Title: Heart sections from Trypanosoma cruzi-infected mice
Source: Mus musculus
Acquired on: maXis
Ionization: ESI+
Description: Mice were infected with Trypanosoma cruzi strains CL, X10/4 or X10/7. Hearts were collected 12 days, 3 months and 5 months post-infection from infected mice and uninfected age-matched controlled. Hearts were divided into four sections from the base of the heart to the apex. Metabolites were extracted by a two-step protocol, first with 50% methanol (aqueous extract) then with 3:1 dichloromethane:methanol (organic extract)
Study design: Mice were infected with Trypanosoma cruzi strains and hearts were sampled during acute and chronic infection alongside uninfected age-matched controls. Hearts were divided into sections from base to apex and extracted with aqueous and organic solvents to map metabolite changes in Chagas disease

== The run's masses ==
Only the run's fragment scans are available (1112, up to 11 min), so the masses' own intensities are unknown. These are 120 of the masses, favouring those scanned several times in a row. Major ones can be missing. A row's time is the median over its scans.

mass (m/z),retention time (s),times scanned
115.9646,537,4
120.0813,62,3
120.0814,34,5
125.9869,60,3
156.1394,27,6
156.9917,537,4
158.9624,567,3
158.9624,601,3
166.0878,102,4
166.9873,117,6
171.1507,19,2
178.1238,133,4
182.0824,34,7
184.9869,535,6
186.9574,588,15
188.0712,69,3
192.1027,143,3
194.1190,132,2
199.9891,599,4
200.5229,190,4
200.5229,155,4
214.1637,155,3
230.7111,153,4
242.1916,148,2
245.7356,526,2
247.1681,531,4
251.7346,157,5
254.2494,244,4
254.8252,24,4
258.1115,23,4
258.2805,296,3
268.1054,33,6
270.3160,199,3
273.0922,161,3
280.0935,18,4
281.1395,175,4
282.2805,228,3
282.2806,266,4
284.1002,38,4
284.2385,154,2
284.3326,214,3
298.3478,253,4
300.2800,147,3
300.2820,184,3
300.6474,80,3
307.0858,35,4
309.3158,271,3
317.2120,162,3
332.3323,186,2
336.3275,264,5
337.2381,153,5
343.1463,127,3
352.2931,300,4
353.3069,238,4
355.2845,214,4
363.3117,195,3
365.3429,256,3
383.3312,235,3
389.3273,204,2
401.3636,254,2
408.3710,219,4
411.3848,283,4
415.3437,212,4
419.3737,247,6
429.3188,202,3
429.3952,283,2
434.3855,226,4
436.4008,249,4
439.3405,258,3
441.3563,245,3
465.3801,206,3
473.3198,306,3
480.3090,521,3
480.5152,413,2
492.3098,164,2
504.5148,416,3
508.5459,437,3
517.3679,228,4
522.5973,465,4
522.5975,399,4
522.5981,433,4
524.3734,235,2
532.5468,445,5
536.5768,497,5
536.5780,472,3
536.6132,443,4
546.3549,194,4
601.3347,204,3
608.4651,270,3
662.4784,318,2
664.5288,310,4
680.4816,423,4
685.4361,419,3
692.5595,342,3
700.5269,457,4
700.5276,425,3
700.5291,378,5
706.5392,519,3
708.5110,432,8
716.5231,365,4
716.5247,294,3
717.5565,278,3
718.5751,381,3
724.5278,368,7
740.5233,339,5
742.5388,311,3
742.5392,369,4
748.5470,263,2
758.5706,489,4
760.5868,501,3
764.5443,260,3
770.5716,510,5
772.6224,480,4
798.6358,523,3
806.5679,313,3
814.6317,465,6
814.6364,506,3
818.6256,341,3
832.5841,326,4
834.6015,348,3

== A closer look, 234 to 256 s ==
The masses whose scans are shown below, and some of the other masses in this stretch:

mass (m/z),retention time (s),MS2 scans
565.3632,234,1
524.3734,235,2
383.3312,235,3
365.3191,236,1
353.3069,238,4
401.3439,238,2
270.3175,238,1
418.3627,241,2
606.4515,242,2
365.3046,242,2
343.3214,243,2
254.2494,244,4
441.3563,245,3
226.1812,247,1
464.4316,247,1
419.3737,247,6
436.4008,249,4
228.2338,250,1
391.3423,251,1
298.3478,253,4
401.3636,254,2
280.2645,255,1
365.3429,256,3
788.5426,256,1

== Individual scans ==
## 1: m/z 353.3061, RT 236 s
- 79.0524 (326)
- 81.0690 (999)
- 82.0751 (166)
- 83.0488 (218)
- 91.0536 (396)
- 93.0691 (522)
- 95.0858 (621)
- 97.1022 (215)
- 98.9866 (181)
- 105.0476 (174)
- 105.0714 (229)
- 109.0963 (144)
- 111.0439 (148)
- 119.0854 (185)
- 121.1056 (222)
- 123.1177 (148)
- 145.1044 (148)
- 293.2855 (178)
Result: Mass differences fit C2H4O2 to 293.2855. Small ions: 123.1177 C9H15+, 97.1022 C7H13+.

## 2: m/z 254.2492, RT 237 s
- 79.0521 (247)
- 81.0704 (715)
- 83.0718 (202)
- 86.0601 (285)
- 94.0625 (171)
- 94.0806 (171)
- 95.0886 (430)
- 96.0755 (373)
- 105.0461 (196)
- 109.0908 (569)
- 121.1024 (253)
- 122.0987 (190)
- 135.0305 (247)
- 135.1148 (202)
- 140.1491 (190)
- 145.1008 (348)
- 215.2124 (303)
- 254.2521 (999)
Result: Small ions: 86.0601 C4H8NO+, 81.0704 C6H9+.

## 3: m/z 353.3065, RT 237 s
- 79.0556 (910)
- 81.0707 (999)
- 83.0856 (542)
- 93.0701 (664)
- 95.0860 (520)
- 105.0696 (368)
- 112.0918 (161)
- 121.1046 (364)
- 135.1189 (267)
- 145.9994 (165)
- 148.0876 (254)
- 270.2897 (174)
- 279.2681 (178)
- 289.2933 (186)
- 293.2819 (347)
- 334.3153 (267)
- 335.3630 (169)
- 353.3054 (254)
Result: Mass differences fit CH2O2 + H2O to 289.2933. Small ions: 135.1189 C10H15+, 95.0860 C7H11+, 83.0856 C6H11+, 81.0707 C6H9+, 79.0556 C6H7+.

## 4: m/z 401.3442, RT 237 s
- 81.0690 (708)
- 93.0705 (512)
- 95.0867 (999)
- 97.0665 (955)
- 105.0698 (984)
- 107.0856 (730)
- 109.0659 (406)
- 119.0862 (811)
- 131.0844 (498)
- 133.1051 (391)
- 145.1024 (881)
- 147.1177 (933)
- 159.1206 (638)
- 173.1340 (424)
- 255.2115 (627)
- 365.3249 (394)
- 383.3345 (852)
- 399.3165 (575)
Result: C27H45O2+; most likely C27H44O2 as [M+H]+. No structure assigned. Likely class: Steroids and steroid derivatives.
Chance of each structure for C27H44O2 [M+H]+:
- 20S-hydroxycholecalciferol, C=C1CCC(O)CC1=CC=C1CCCC2(C)C1CCC2C(C)(O)CCCC(C)C: 7%
- 22-Hydroxyvitamin D3, C=C1CCC(O)CC1=CC=C1CCCC2(C)C1CCC2C(C)C(O)CCC(C)C: 6%
- Calcidiol, C=C1CCC(O)CC1=CC=C1CCCC2(C)C1CCC2C(C)CCCC(C)(C)O: 6%
- C=C1CCC(O)CC1=CC=C1CCC(C)C2C1CCC2C(C)(O)CCCC(C)C: 4%
- none of these: 77%
Peaks:
- 81.0690 C6H9+
- 93.0705 C7H9+
- 95.0867 C7H11+
- 97.0665 C6H9O+
- 105.0698 C8H9+
- 107.0856 C8H11+
- 109.0659 C7H9O+
- 119.0862 C9H11+
- 131.0844 C10H11+
- 145.1024 C11H13+
- 147.1177 C11H15+
- 173.1340 C13H17+
- 255.2115 C19H27+
- 365.3249 C27H41+ (loss of 2 H2O)
- 383.3345 C27H43O+ (loss of H2O)

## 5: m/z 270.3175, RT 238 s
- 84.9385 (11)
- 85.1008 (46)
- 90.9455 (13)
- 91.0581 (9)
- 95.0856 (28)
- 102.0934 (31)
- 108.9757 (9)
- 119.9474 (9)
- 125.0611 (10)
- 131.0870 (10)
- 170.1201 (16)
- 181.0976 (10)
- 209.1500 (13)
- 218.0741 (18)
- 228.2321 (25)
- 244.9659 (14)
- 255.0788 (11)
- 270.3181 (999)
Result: Ion formula probably C18H40N+.

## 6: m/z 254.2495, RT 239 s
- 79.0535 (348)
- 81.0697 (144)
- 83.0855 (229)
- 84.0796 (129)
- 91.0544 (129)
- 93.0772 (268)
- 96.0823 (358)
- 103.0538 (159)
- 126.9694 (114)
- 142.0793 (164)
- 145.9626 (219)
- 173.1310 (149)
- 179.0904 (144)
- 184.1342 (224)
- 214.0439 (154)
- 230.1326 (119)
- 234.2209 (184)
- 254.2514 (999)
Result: Small ions: 96.0823 C6H10N+, 83.0855 C6H11+.

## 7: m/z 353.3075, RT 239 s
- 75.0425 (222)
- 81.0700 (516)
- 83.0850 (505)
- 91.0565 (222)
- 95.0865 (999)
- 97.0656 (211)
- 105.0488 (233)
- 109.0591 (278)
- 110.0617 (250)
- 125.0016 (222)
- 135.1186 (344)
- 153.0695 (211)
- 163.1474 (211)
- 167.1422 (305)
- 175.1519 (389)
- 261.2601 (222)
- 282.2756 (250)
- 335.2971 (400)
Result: Mass differences fit H2O to 335.2971. Small ions: 135.1186 C10H15+, 110.0617 C6H8NO+, 95.0865 C7H11+, 83.0850 C6H11+.

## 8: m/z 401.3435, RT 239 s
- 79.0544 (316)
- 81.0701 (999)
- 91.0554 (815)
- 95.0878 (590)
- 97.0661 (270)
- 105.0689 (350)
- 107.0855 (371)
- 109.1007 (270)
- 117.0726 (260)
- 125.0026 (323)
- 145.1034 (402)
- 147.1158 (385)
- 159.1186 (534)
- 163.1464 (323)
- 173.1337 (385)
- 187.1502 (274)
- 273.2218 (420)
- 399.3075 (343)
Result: Ion formula probably C27H45O2+. Likely class: Steroids and steroid derivatives.
Chance of each structure for C27H44O2 [M+H]+:
- alfacalcidol, C=C1C(=CC=C2CCCC3(C)C2CCC3C(C)CCCC(C)C)CC(O)CC1O: 21%
- none of these: 79%
Peaks:
- 79.0544 C6H7+
- 81.0701 C6H9+
- 91.0554 C7H7+
- 97.0661 C6H9O+
- 105.0689 C8H9+
- 107.0855 C8H11+
- 109.1007 C8H13+
- 147.1158 C11H15+
- 159.1186 C12H15+
- 173.1337 C13H17+
- 187.1502 C14H19+
- 273.2218 C19H29O+

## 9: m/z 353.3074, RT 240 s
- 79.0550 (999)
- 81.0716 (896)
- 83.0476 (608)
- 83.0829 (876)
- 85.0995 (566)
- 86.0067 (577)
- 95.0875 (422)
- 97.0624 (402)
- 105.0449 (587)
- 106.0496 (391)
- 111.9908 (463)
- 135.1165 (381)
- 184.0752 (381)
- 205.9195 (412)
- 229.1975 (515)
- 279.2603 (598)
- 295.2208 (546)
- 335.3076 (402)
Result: Small ions: 106.0496 C3H8NO3+, 95.0875 C7H11+, 81.0716 C6H9+, 79.0550 C6H7+.

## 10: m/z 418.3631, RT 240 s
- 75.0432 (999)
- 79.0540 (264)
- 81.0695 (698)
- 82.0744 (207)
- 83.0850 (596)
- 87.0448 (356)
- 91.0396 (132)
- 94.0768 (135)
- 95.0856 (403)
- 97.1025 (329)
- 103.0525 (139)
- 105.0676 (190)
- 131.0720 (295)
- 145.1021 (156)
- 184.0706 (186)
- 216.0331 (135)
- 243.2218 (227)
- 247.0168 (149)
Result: Ranked ion formulas (unconfirmed): C22H48N3O4+ 0.15. Small ions: 145.1021 C11H13+, 97.1025 C7H13+, 87.0448 C4H7O2+, 83.0850 C6H11+, 75.0432 C3H7O2+.

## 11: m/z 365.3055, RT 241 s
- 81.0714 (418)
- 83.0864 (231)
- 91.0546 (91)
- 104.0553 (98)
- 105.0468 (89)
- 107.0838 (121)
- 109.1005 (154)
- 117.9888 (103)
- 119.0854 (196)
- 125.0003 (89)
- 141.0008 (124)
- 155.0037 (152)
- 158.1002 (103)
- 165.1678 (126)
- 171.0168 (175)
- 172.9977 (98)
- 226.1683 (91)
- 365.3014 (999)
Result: The ion is C21H42NaO3+. Another ion of the same compound would help confirm this.

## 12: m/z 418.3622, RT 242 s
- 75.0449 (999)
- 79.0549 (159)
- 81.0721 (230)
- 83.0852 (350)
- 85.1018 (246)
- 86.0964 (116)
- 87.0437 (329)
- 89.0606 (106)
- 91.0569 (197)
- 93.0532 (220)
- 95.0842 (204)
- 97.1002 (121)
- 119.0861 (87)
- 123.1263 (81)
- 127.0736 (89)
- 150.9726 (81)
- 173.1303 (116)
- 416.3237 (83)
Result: Small ions: 119.0861 C9H11+, 97.1002 C7H13+, 89.0606 C4H9O2+, 87.0437 C4H7O2+, 86.0964 C5H12N+, 85.1018 C6H13+, 83.0852 C6H11+, 79.0549 C6H7+, 75.0449 C3H7O2+.

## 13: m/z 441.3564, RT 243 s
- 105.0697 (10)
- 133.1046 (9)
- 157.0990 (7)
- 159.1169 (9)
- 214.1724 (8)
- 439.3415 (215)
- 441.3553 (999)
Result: The ion is C24H50NaO5+. Another ion of the same compound would help confirm this.

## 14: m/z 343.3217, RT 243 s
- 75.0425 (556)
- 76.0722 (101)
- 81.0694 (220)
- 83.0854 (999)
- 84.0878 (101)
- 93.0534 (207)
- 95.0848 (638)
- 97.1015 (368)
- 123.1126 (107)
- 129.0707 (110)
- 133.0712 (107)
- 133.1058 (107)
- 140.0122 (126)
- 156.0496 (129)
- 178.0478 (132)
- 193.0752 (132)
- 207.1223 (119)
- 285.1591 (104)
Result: Tentatively the lipid MG O-18:1 (C21H42O3, [M+H]+).
Peaks:
- 81.0694 C6H9+
- 83.0854 C6H11+
- 93.0534 C3H9O3+
- 95.0848 C7H11+
- 97.1015 C7H13+

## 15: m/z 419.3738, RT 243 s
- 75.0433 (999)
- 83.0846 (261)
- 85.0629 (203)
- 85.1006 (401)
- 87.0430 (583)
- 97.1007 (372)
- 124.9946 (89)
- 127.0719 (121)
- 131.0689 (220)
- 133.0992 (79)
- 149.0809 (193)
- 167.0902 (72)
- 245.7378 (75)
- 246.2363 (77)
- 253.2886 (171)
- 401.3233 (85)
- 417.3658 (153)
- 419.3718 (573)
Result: [M+H]+ of C24H50O5; a weak lead is 3-(2-hydroxy-3-octadecoxypropoxy)propane-1,2-diol, CCCCCCCCCCCCCCCCCCOCC(O)COCC(O)CO or something close to it. Likely class: Glycerolipids. This scan alone may not settle the call.
Chance of each structure for C24H50O5 [M+H]+:
- 3-(2-hydroxy-3-octadecoxypropoxy)propane-1,2-diol, CCCCCCCCCCCCCCCCCCOCC(O)COCC(O)CO: 17%
- CC(C)CCCCCCCCCCCCCCCOCC(O)COCC(O)CO: 6%
- none of these: 77%
Peaks:
- 75.0433 C3H7O2+
- 83.0846 C6H11+
- 85.1006 C6H13+
- 87.0430 C4H7O2+
- 97.1007 C7H13+
- 149.0809 C6H13O4+
- 167.0902 C6H15O5+
- 253.2886 C18H37+

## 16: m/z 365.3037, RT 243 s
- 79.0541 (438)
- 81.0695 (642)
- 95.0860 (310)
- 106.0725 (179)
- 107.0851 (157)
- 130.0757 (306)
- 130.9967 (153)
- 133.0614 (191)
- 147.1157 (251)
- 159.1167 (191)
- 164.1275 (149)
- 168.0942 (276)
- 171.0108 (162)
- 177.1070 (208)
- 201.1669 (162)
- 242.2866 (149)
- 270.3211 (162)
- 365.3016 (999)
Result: Elutes with scan 14, and the two masses fit one molecule, C21H42O3, as [M+H]+ there and [M+Na]+ here. From this scan alone: Small ions: 164.1275 C7H18NO3+, 95.0860 C7H11+.

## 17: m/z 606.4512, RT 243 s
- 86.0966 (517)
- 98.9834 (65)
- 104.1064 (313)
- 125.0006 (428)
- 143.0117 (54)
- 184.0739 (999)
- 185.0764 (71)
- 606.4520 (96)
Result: [M+H]+ of LPC 24:1, C32H64NO7P (rule-based lipid annotation).
Peaks:
- 86.0966 C5H12N+
- 98.9834 H4O4P+
- 104.1064 C5H14NO+
- 606.4520 precursor

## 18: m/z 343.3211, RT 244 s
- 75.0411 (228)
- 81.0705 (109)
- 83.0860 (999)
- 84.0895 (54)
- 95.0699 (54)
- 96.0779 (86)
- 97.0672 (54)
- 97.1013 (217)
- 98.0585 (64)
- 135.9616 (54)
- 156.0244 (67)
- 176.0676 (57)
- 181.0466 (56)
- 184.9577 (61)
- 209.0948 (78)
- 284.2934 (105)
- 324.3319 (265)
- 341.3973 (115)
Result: Tentatively the lipid MG O-18:1 (C21H42O3, [M+H]+).
Peaks:
- 81.0705 C6H9+
- 83.0860 C6H11+
- 97.1013 C7H13+

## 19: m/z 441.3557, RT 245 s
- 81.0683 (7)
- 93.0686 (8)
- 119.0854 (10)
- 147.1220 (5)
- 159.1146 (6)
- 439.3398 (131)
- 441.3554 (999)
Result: Elutes with scan 15, and the two masses fit one molecule, C24H50O5, as [M+H]+ there and [M+Na]+ here. That would make the ion C24H50NaO5+.

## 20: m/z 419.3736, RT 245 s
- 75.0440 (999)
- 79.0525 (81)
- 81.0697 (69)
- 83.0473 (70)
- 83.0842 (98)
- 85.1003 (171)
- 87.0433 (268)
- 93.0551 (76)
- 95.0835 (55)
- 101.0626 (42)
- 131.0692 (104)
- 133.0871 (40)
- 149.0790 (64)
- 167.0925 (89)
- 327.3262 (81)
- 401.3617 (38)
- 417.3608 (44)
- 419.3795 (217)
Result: [M+H]+ of C24H50O5; a weak lead is 3-(2-hydroxy-3-octadecoxypropoxy)propane-1,2-diol, CCCCCCCCCCCCCCCCCCOCC(O)COCC(O)CO or something close to it. Likely class: Glycerolipids.
Chance of each structure for C24H50O5 [M+H]+:
- 3-(2-hydroxy-3-octadecoxypropoxy)propane-1,2-diol, CCCCCCCCCCCCCCCCCCOCC(O)COCC(O)CO: 18%
- CC(C)CCCCCCCCCCCCCCCOCC(O)COCC(O)CO: 7%
- none of these: 75%
Peaks:
- 75.0440 C3H7O2+
- 81.0697 C6H9+
- 83.0842 C6H11+
- 85.1003 C6H13+
- 87.0433 C4H7O2+
- 93.0551 C3H9O3+
- 131.0692 C6H11O3+
- 167.0925 C6H15O5+
- 327.3262 C21H43O2+ (loss of C3H8O3)
- 419.3795 precursor

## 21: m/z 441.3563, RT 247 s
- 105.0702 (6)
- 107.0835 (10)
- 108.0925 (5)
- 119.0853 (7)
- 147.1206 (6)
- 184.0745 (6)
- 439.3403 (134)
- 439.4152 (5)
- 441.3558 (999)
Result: Elutes with scan 15, and together they fit one molecule, C24H50O5, as [M+H]+ there and [M+Na]+ here. The ion is then C24H50NaO5+.

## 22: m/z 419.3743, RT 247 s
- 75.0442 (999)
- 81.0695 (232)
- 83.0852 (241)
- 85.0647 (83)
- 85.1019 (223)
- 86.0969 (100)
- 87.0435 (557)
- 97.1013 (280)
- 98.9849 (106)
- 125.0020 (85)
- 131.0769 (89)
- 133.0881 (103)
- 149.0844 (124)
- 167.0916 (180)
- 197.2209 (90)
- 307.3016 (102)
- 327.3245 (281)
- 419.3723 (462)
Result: Small ions: 97.1013 C7H13+, 87.0435 C4H7O2+, 86.0969 C5H12N+, 85.1019 C6H13+, 83.0852 C6H11+, 75.0442 C3H7O2+.

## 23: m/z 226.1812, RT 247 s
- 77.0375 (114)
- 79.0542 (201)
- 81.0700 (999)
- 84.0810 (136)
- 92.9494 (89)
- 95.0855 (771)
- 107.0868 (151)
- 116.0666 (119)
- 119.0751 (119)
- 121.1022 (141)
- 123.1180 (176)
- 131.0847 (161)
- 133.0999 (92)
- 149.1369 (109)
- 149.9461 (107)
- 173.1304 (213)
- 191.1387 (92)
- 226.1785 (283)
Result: The ion is C13H24NO2+.
Peaks:
- 77.0375 C6H5+
- 79.0542 C6H7+
- 81.0700 C6H9+
- 95.0855 C7H11+
- 107.0868 C8H11+
- 121.1022 C9H13+
- 123.1180 C9H15+
- 131.0847 C10H11+
- 226.1785 precursor

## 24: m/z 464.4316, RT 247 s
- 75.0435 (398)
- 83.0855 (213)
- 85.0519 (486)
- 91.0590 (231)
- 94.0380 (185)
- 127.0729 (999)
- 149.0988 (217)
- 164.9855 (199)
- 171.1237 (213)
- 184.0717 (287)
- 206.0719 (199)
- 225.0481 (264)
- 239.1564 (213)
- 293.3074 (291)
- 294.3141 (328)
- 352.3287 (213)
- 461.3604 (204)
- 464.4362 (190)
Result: Small ions: 83.0855 C6H11+, 75.0435 C3H7O2+.

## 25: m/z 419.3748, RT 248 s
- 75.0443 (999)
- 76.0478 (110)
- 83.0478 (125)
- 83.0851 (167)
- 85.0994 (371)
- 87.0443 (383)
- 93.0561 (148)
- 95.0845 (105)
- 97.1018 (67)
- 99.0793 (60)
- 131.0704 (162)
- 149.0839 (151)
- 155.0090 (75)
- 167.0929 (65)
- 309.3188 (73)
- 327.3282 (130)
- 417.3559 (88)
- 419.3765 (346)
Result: [M+H]+ of C24H50O5; a weak lead is 3-(2-hydroxy-3-octadecoxypropoxy)propane-1,2-diol, CCCCCCCCCCCCCCCCCCOCC(O)COCC(O)CO or something close to it. Likely class: Glycerolipids. This scan alone may not settle the call.
Chance of each structure for C24H50O5 [M+H]+:
- 3-(2-hydroxy-3-octadecoxypropoxy)propane-1,2-diol, CCCCCCCCCCCCCCCCCCOCC(O)COCC(O)CO: 17%
- CC(C)CCCCCCCCCCCCCCCOCC(O)COCC(O)CO: 6%
- none of these: 77%
Peaks:
- 75.0443 C3H7O2+
- 83.0478 C5H7O+
- 83.0851 C6H11+
- 87.0443 C4H7O2+
- 93.0561 C3H9O3+
- 95.0845 C7H11+
- 97.1018 C7H13+
- 99.0793 C6H11O+
- 131.0704 C6H11O3+
- 167.0929 C6H15O5+
- 309.3188 C21H41O+
- 327.3282 C21H43O2+ (loss of C3H8O3)
- 419.3765 precursor

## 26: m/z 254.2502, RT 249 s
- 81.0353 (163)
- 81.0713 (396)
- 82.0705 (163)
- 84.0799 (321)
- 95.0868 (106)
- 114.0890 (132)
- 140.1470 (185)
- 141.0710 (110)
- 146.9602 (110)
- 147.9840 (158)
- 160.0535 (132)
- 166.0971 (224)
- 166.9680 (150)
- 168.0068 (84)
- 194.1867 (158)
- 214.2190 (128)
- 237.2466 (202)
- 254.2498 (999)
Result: Small ions: 95.0868 C7H11+, 81.0713 C6H9+.

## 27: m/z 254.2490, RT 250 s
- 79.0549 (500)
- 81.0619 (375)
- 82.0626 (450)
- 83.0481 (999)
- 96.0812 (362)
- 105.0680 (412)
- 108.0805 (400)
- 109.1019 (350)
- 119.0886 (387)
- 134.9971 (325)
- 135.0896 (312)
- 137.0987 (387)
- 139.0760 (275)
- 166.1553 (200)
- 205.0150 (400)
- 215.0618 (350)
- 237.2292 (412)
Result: Small ions: 109.1019 C8H13+, 96.0812 C6H10N+.

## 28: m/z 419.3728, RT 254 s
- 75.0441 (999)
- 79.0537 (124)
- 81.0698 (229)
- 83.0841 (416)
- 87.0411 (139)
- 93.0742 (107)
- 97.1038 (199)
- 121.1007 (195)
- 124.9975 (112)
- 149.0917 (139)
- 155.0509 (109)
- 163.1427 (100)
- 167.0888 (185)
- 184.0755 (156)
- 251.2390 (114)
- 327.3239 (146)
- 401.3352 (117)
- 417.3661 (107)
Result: Ion formula probably C24H51O5+. Another ion of the same compound would help confirm this.

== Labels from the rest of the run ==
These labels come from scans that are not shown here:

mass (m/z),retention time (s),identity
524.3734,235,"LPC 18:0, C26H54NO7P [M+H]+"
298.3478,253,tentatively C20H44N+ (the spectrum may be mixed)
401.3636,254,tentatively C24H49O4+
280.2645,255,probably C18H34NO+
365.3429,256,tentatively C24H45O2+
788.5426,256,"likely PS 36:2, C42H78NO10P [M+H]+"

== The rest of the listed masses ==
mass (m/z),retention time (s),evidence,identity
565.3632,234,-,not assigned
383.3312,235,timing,probably [M+H-H2O]+ of the molecule that gives 401.3439 (C27H44O2)
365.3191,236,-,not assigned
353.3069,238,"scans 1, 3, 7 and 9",not assigned
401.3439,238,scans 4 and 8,probably C27H44O2 [M+H]+
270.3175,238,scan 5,tentatively C18H40N+
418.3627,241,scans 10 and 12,not assigned
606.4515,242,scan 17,"LPC 24:1, C32H64NO7P [M+H]+"
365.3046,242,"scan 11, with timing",probably [M+Na]+ of the molecule that gives 343.3214 (tentatively MG O-18:1)
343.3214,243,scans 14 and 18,"tentatively MG O-18:1, C21H42O3 [M+H]+"
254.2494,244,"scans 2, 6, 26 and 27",not assigned
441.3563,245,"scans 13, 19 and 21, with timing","probably [M+Na]+ of the molecule that gives 419.3737 (C24H50O5), usually a lab contaminant"
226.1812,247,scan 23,C13H24NO2+
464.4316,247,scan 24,not assigned
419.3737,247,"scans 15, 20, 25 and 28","tentatively 3-(2-hydroxy-3-octadecoxypropoxy)propane-1,2-diol or an isomer, C24H50O5 [M+H]+, usually a lab contaminant"
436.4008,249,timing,"probably [M+NH4]+ of the molecule that gives 419.3737 (C24H50O5), usually a lab contaminant"
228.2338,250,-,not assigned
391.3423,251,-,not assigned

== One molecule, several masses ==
- At 238 s, 2 masses probably come from one molecule, C27H44O2: 401.3439 [M+H]+ and 383.3312 [M+H-H2O]+.
- At 243 s, 2 masses probably come from one molecule, tentatively MG O-18:1 (C21H42O3): 343.3214 [M+H]+ and 365.3046 [M+Na]+.
- At 247 s, 3 masses probably come from one molecule, tentatively 3-(2-hydroxy-3-octadecoxypropoxy)propane-1,2-diol or an isomer (C24H50O5), usually a lab contaminant: 419.3737 [M+H]+, 441.3563 [M+Na]+ and 436.4008 [M+NH4]+.